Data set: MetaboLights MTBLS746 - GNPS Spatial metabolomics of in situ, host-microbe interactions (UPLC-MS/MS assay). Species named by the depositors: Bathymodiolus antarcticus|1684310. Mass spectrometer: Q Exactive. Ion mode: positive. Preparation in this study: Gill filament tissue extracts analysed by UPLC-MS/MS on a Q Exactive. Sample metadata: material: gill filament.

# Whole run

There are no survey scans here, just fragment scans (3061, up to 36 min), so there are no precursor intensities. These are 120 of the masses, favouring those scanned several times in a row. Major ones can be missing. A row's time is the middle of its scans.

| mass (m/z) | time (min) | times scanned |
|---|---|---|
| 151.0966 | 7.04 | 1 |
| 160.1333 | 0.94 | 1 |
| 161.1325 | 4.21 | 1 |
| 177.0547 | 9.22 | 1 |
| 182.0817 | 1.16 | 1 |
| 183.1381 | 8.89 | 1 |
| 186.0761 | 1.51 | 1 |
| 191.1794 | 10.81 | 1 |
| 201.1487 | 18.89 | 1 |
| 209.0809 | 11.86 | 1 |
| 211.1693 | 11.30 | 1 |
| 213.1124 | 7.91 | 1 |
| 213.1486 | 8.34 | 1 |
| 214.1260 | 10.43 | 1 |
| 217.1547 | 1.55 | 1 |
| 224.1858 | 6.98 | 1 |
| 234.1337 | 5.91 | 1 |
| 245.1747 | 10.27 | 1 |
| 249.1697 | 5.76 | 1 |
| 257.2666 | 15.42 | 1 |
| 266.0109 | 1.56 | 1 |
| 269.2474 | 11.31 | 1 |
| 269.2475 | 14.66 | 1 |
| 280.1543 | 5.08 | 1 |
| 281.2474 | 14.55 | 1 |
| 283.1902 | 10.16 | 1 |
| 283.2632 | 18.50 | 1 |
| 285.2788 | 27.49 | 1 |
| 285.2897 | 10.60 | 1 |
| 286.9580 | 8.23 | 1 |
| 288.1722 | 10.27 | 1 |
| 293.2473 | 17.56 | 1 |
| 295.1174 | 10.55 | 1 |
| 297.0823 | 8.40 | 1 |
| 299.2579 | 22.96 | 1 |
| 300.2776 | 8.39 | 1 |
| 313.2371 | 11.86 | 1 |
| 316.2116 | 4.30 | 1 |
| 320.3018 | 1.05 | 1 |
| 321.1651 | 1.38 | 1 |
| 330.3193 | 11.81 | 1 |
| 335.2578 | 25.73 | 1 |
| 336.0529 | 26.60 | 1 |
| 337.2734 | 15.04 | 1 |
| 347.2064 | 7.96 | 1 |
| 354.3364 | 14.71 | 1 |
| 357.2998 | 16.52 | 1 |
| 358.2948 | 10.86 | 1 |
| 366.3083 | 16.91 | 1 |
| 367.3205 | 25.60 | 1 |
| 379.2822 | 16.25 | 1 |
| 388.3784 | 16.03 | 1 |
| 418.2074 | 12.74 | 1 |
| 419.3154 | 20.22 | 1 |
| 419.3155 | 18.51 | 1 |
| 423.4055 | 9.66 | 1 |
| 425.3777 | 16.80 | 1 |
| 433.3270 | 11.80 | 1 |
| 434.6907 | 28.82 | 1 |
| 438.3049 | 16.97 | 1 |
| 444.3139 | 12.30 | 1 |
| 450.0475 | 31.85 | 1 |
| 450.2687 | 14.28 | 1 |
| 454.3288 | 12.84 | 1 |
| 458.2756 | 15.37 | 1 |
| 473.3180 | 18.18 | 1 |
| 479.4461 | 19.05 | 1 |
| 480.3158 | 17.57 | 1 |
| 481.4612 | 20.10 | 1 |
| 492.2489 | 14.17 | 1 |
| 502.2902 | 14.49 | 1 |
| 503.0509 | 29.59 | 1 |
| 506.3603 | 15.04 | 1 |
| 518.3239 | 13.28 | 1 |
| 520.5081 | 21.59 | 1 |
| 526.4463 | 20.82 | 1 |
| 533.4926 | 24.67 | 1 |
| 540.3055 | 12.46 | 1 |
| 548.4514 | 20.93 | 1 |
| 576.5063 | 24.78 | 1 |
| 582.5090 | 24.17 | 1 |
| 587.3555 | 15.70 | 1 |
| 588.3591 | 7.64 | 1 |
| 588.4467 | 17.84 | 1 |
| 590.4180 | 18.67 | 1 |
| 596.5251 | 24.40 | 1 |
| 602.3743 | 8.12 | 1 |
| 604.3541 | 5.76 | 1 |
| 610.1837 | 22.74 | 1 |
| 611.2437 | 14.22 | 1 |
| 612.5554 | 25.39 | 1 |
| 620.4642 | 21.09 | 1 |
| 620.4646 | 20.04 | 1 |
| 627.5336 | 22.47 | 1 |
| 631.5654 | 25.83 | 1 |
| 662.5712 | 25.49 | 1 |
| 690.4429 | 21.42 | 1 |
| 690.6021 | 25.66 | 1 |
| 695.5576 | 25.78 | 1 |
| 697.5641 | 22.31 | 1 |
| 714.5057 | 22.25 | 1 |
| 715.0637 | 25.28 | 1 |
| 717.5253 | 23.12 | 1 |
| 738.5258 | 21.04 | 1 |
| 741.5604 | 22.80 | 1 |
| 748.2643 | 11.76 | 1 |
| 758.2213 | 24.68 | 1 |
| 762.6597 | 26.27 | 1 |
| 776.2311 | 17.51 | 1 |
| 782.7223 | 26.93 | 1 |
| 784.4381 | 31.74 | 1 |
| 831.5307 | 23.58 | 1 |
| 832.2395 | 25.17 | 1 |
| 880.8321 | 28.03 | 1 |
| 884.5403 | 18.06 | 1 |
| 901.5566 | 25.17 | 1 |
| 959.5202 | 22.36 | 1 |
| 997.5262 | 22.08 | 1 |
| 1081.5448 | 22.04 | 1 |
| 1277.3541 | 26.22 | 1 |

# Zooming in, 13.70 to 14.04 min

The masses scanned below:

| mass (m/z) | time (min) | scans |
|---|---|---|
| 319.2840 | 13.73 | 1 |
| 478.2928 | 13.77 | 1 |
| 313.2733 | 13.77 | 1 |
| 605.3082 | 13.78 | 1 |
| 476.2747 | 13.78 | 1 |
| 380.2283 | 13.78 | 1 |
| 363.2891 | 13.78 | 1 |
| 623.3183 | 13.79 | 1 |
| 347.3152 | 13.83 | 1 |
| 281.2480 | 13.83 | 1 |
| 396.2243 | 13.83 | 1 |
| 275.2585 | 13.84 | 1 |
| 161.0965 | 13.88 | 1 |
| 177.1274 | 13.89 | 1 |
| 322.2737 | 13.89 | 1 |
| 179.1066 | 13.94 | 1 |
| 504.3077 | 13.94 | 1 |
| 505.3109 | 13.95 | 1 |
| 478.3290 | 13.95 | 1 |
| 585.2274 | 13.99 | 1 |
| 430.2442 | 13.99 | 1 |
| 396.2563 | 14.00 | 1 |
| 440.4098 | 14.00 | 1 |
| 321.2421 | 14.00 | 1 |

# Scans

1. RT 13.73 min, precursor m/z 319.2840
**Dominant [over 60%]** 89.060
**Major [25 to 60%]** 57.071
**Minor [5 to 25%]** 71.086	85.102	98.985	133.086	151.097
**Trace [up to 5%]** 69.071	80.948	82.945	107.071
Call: C18H39O4+; most likely C18H38O4 as [M+H]+. No structure assigned. Likely class: Organooxygen compounds.
Peak formulas, by exact mass:
- m/z 57.071 C4H9+
- m/z 71.086 C5H11+
- m/z 85.102 C6H13+
- m/z 107.071 C4H11O3+
- m/z 151.097 C6H15O4+

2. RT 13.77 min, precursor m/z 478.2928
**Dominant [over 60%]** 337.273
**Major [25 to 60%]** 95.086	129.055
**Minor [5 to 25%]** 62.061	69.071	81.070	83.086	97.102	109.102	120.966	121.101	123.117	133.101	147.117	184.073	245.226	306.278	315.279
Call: The ion is C23H45NO7P+. Likely class: Glycerophospholipids.
Peak formulas, by exact mass:
- m/z 62.061 C2H8NO+
- m/z 69.071 C5H9+
- m/z 81.070 C6H9+
- m/z 83.086 C6H11+
- m/z 95.086 C7H11+
- m/z 97.102 C7H13+
- m/z 109.102 C8H13+
- m/z 121.101 C9H13+
- m/z 123.117 C9H15+
- m/z 129.055 C6H9O3+
- m/z 133.101 C10H13+
- m/z 147.117 C11H15+
- m/z 184.073 C5H15NO4P+
- m/z 245.226 C18H29+

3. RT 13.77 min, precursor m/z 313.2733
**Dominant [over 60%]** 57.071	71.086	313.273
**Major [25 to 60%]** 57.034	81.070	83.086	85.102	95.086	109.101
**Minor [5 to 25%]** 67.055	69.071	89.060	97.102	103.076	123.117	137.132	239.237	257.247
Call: The ion is C19H37O3+. Likely class: Glycerolipids.
Peak formulas, by exact mass:
- m/z 57.034 C3H5O+
- m/z 57.071 C4H9+
- m/z 67.055 C5H7+
- m/z 69.071 C5H9+
- m/z 71.086 C5H11+
- m/z 81.070 C6H9+
- m/z 83.086 C6H11+
- m/z 85.102 C6H13+
- m/z 95.086 C7H11+
- m/z 97.102 C7H13+
- m/z 103.076 C5H11O2+
- m/z 109.101 C8H13+
- m/z 123.117 C9H15+
- m/z 137.132 C10H17+
- m/z 239.237 C16H31O+
- m/z 313.273 C19H37O3+ precursor

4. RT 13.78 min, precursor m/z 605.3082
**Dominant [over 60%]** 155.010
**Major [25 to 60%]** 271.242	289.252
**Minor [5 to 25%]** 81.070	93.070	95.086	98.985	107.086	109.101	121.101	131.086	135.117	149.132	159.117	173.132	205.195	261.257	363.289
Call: Ion formula probably C29H50O11P+.
Peak formulas, by exact mass:
- m/z 81.070 C6H9+
- m/z 93.070 C7H9+
- m/z 95.086 C7H11+
- m/z 98.985 H4O4P+
- m/z 107.086 C8H11+
- m/z 109.101 C8H13+
- m/z 121.101 C9H13+
- m/z 131.086 C10H11+
- m/z 135.117 C10H15+
- m/z 149.132 C11H17+
- m/z 155.010 C3H8O5P+
- m/z 159.117 C12H15+
- m/z 173.132 C13H17+
- m/z 205.195 C15H25+

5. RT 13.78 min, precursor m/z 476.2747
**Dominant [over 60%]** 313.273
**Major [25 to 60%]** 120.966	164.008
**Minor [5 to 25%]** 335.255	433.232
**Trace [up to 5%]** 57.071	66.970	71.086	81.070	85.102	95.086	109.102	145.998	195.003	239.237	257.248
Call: The ion is C21H44NNaO7P+.

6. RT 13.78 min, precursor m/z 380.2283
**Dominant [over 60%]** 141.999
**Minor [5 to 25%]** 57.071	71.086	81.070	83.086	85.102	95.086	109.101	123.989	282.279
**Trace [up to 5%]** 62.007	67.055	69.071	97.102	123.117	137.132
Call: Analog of Tau-C16:0 (CCCCCCCCCCCCCCCC(=O)NCCS(=O)(=O)O); mass difference +15.9772, +S -O. Ion C18H38NO3S2+, neutral C18H37NO3S2. The link is tentative.
Peak formulas, by exact mass:
- m/z 57.071 C4H9+
- m/z 67.055 C5H7+
- m/z 69.071 C5H9+
- m/z 71.086 C5H11+
- m/z 81.070 C6H9+
- m/z 83.086 C6H11+
- m/z 85.102 C6H13+
- m/z 95.086 C7H11+
- m/z 97.102 C7H13+
- m/z 109.101 C8H13+
- m/z 123.117 C9H15+
- m/z 123.989 C2H6NOS2+
- m/z 137.132 C10H17+
- m/z 141.999 C2H8NO2S2+

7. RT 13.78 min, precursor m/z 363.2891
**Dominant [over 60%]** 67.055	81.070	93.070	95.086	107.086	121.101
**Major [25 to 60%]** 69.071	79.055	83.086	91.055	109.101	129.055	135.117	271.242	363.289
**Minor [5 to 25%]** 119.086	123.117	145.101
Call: The ion is C23H39O3+.
Peak formulas, by exact mass:
- m/z 67.055 C5H7+
- m/z 69.071 C5H9+
- m/z 79.055 C6H7+
- m/z 81.070 C6H9+
- m/z 83.086 C6H11+
- m/z 91.055 C7H7+
- m/z 93.070 C7H9+
- m/z 95.086 C7H11+
- m/z 107.086 C8H11+
- m/z 109.101 C8H13+
- m/z 119.086 C9H11+
- m/z 121.101 C9H13+
- m/z 123.117 C9H15+
- m/z 129.055 C6H9O3+
- m/z 135.117 C10H15+
- m/z 145.101 C11H13+
- m/z 271.242 C20H31+
- m/z 363.289 C23H39O3+ precursor

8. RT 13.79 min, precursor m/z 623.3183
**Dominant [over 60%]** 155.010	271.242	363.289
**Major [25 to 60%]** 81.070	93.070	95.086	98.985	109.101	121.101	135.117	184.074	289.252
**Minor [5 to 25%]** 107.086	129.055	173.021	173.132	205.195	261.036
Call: Formula candidates: C34H48NaO9+, score 0.34. Fragments with one fitting formula: 173.132 C13H17+, 135.117 C10H15+, 121.101 C9H13+, 109.101 C8H13+, 107.086 C8H11+, 95.086 C7H11+, 93.070 C7H9+, 81.070 C6H9+.

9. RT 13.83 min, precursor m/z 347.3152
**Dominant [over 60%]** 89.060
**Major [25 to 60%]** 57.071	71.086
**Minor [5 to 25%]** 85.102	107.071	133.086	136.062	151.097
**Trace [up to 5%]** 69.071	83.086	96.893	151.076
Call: [M+H]+ of C20H42O4; probably 2-[2-(2-tetradecoxyethoxy)ethoxy]ethanol, CCCCCCCCCCCCCCOCCOCCOCCO or a near isomer. Likely class: Organooxygen compounds.
Peak formulas, by exact mass:
- m/z 57.071 C4H9+
- m/z 71.086 C5H11+
- m/z 85.102 C6H13+
- m/z 107.071 C4H11O3+
- m/z 151.097 C6H15O4+

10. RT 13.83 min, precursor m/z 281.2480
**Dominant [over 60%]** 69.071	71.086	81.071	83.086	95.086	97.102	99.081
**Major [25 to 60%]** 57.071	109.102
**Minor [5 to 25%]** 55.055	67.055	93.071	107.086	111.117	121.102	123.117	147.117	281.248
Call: Level 3: C18H32O2 | [M+H]+ | FA 18:2 or isomer. Double-bond position and branching are not determined. Compound class: fatty acid.
Peak formulas, by exact mass:
- m/z 57.071 C4H9+
- m/z 67.055 C5H7+
- m/z 69.071 C5H9+
- m/z 71.086 C5H11+
- m/z 81.071 C6H9+
- m/z 83.086 C6H11+
- m/z 93.071 C7H9+
- m/z 95.086 C7H11+
- m/z 97.102 C7H13+
- m/z 99.081 C6H11O+
- m/z 107.086 C8H11+
- m/z 109.102 C8H13+
- m/z 111.117 C8H15+
- m/z 121.102 C9H13+
- m/z 123.117 C9H15+
- m/z 147.117 C11H15+
- m/z 281.248 C18H33O2+ precursor

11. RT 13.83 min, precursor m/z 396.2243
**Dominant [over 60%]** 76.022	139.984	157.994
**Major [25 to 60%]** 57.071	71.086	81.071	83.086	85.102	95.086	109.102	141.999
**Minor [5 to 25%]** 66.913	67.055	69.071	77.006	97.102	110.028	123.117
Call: Fragments with one fitting formula: 123.117 C9H15+, 109.102 C8H13+, 97.102 C7H13+, 95.086 C7H11+, 85.102 C6H13+, 83.086 C6H11+, 81.071 C6H9+, 67.055 C5H7+.

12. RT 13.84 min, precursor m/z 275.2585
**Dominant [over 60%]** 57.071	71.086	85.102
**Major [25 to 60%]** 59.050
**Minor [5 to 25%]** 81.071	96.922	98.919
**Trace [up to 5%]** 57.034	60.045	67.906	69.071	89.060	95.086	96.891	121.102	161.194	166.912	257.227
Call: C16H35O3+; most likely C16H34O3 as [M+H]+. No structure assigned.
Peak formulas, by exact mass:
- m/z 57.071 C4H9+
- m/z 59.050 C3H7O+
- m/z 69.071 C5H9+
- m/z 71.086 C5H11+
- m/z 81.071 C6H9+
- m/z 85.102 C6H13+
- m/z 95.086 C7H11+
Possible structures for C16H34O3 [M+H]+ (probability):
- 1-(1-decoxypropan-2-yloxy)propan-2-ol, CCCCCCCCCCOCC(C)OCC(C)O, p=11%
- CC(C)CCCC(C)CCOCC(C)OCC(C)O (in silico), p=8%
- other, p=81%

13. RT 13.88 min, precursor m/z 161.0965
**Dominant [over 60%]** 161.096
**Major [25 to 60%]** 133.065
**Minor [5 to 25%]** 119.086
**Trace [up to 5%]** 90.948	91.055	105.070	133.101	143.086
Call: The ion is C11H13O+.
Peak formulas, by exact mass:
- m/z 91.055 C7H7+
- m/z 105.070 C8H9+
- m/z 119.086 C9H11+
- m/z 133.065 C9H9O+
- m/z 133.101 C10H13+
- m/z 143.086 C11H11+
- m/z 161.096 C11H13O+ precursor

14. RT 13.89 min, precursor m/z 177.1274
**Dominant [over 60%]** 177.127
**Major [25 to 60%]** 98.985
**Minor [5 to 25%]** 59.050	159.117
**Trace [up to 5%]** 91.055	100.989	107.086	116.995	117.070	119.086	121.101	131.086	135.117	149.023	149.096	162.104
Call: The ion is C12H17O+.

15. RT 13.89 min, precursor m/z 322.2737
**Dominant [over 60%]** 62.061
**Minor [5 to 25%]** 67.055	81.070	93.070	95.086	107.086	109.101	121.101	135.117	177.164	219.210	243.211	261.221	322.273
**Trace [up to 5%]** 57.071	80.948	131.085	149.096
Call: Tentatively the lipid NAE 18:3 (C20H35NO2, [M+H]+).
Peak formulas, by exact mass:
- m/z 57.071 C4H9+
- m/z 62.061 C2H8NO+
- m/z 67.055 C5H7+
- m/z 81.070 C6H9+
- m/z 93.070 C7H9+
- m/z 95.086 C7H11+
- m/z 107.086 C8H11+
- m/z 109.101 C8H13+
- m/z 121.101 C9H13+
- m/z 131.085 C10H11+
- m/z 135.117 C10H15+
- m/z 149.096 C10H13O+
- m/z 177.164 C13H21+
- m/z 219.210 C16H27+
- m/z 243.211 C18H27+
- m/z 261.221 C18H29O+
- m/z 322.273 C20H36NO2+ precursor

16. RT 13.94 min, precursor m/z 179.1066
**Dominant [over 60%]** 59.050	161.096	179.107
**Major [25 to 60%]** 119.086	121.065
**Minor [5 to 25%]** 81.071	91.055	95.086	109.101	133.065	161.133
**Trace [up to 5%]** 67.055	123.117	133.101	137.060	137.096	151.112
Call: The ion is C11H15O2+. Likely class: Organooxygen compounds.
Peak formulas, by exact mass:
- m/z 59.050 C3H7O+
- m/z 81.071 C6H9+
- m/z 91.055 C7H7+
- m/z 95.086 C7H11+
- m/z 109.101 C8H13+
- m/z 119.086 C9H11+
- m/z 121.065 C8H9O+
- m/z 123.117 C9H15+
- m/z 133.065 C9H9O+
- m/z 133.101 C10H13+
- m/z 161.096 C11H13O+
- m/z 179.107 C11H15O2+ precursor

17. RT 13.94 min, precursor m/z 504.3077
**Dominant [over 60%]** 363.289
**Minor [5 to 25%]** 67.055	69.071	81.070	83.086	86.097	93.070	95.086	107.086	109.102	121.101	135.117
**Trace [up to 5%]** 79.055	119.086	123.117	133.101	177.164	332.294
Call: Fragments are those of a lysophosphatidylethanolamine. Mass fits LPE 20:3, C25H46NO7P, as [M+H]+. Double-bond position and branching are not determined.
Peak formulas, by exact mass:
- m/z 67.055 C5H7+
- m/z 69.071 C5H9+
- m/z 79.055 C6H7+
- m/z 81.070 C6H9+
- m/z 83.086 C6H11+
- m/z 93.070 C7H9+
- m/z 95.086 C7H11+
- m/z 107.086 C8H11+
- m/z 109.102 C8H13+
- m/z 121.101 C9H13+
- m/z 123.117 C9H15+
- m/z 135.117 C10H15+

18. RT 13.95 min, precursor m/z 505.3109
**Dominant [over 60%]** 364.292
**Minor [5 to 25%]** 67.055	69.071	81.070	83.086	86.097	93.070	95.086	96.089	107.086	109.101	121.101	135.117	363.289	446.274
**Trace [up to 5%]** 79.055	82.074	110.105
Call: The ion is C25H47NO7P+. The selected precursor is its M+1 isotope peak.

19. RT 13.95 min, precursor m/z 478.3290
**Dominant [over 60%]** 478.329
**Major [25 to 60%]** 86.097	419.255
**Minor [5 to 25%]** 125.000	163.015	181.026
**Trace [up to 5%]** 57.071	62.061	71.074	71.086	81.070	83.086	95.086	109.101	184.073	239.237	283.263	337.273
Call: Probably LPC 16:0, C24H50NO7P, as [M+H-H2O]+.
Peak formulas, by exact mass:
- m/z 71.086 C5H11+
- m/z 86.097 C5H12N+
- m/z 95.086 C7H11+
- m/z 125.000 C2H6O4P+
- m/z 163.015 C5H8O4P+
- m/z 181.026 C5H10O5P+
- m/z 184.073 C5H15NO4P+
- m/z 419.255 C21H40O6P+
- m/z 478.329 C24H49NO6P+ precursor

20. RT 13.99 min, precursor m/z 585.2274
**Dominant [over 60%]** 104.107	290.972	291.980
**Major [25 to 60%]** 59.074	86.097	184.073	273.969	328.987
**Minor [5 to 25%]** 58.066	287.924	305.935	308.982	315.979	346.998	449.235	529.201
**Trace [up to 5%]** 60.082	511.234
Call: Fragments with one fitting formula: 104.107 C5H14NO+, 86.097 C5H12N+. Often a marker: 104.107 (choline); isomers are possible.

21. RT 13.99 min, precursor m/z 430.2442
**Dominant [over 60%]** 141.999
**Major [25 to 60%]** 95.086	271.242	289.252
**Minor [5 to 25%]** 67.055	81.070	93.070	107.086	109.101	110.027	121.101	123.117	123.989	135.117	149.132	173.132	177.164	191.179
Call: Ion formula probably C22H40NO3S2+.
Peak formulas, by exact mass:
- m/z 67.055 C5H7+
- m/z 81.070 C6H9+
- m/z 93.070 C7H9+
- m/z 95.086 C7H11+
- m/z 107.086 C8H11+
- m/z 109.101 C8H13+
- m/z 110.027 C2H8NO2S+
- m/z 121.101 C9H13+
- m/z 123.117 C9H15+
- m/z 123.989 C2H6NOS2+
- m/z 135.117 C10H15+
- m/z 141.999 C2H8NO2S2+
- m/z 149.132 C11H17+
- m/z 173.132 C13H17+
- m/z 177.164 C13H21+
- m/z 191.179 C14H23+

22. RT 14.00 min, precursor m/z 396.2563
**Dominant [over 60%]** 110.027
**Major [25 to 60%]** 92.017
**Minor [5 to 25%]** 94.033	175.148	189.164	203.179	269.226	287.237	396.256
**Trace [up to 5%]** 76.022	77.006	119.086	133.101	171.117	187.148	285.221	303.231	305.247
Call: Level 3: related to FA 20:4 amide of taurine, with -O (-15.9949 Da). Likely C22H37NO3S, observed as [M+H]+. The formula is firmer than the structure.
Peak formulas, by exact mass:
- m/z 92.017 C2H6NOS+
- m/z 110.027 C2H8NO2S+
- m/z 119.086 C9H11+
- m/z 133.101 C10H13+
- m/z 171.117 C13H15+
- m/z 175.148 C13H19+
- m/z 189.164 C14H21+
- m/z 203.179 C15H23+
- m/z 269.226 C20H29+
- m/z 396.256 C22H38NO3S+ precursor

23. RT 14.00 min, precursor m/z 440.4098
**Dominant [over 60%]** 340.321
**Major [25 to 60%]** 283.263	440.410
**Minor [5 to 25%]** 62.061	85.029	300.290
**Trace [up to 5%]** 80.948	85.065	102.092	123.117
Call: C27H54NO3+; most likely C27H53NO3 as [M+H]+. No structure assigned.

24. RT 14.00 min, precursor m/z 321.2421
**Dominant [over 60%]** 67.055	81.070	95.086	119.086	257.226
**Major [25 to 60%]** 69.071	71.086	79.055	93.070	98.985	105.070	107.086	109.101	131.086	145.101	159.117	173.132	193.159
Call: C20H33O3+; most likely C20H32O3 as [M+H]+. No structure assigned.
Peak formulas, by exact mass:
- m/z 67.055 C5H7+
- m/z 69.071 C5H9+
- m/z 71.086 C5H11+
- m/z 79.055 C6H7+
- m/z 81.070 C6H9+
- m/z 93.070 C7H9+
- m/z 95.086 C7H11+
- m/z 105.070 C8H9+
- m/z 107.086 C8H11+
- m/z 109.101 C8H13+
- m/z 119.086 C9H11+
- m/z 131.086 C10H11+
- m/z 145.101 C11H13+
- m/z 159.117 C12H15+
- m/z 173.132 C13H17+
- m/z 193.159 C13H21O+

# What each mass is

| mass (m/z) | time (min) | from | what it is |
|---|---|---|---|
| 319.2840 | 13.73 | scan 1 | probably C18H38O4 [M+H]+ |
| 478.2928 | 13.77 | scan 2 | C23H45NO7P+ |
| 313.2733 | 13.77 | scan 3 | C19H37O3+ |
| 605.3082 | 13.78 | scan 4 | tentatively C29H50O11P+ |
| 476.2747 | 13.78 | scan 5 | probably C21H44NNaO7P+ |
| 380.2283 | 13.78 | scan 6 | C18H38NO3S2+ |
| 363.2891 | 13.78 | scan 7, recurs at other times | C23H39O3+ (perhaps background, or a peak's tail) |
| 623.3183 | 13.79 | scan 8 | unknown |
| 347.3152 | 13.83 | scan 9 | likely 2-[2-(2-tetradecoxyethoxy)ethoxy]ethanol or an isomer, C20H42O4 [M+H]+, usually a lab contaminant |
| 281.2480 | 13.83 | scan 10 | tentatively FA 18:2 or an isomer, C18H32O2 [M+H]+ |
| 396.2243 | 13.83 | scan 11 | unknown |
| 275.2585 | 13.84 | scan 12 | probably C16H34O3 [M+H]+ |
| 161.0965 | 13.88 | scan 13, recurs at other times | C11H13O+ (perhaps background, or a peak's tail) |
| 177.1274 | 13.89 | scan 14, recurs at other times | probably C12H17O+ (perhaps background, or a peak's tail) |
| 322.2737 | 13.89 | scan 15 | tentatively NAE 18:3, C20H35NO2 [M+H]+ |
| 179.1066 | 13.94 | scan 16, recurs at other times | C11H15O2+ (perhaps background, or a peak's tail) |
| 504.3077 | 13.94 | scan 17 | LPE 20:3, C25H46NO7P [M+H]+ |
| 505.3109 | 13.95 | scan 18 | perhaps an isotope peak of C25H47NO7P+ |
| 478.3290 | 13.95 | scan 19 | likely LPC 16:0, C24H50NO7P [M+H-H2O]+ |
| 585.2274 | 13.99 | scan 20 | unknown |
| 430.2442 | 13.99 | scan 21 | tentatively C22H40NO3S2+ |
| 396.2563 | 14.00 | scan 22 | probably C22H37NO3S [M+H]+ |
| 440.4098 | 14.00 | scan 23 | probably C27H53NO3 [M+H]+ |
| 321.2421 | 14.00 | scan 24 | probably C20H32O3 [M+H]+ |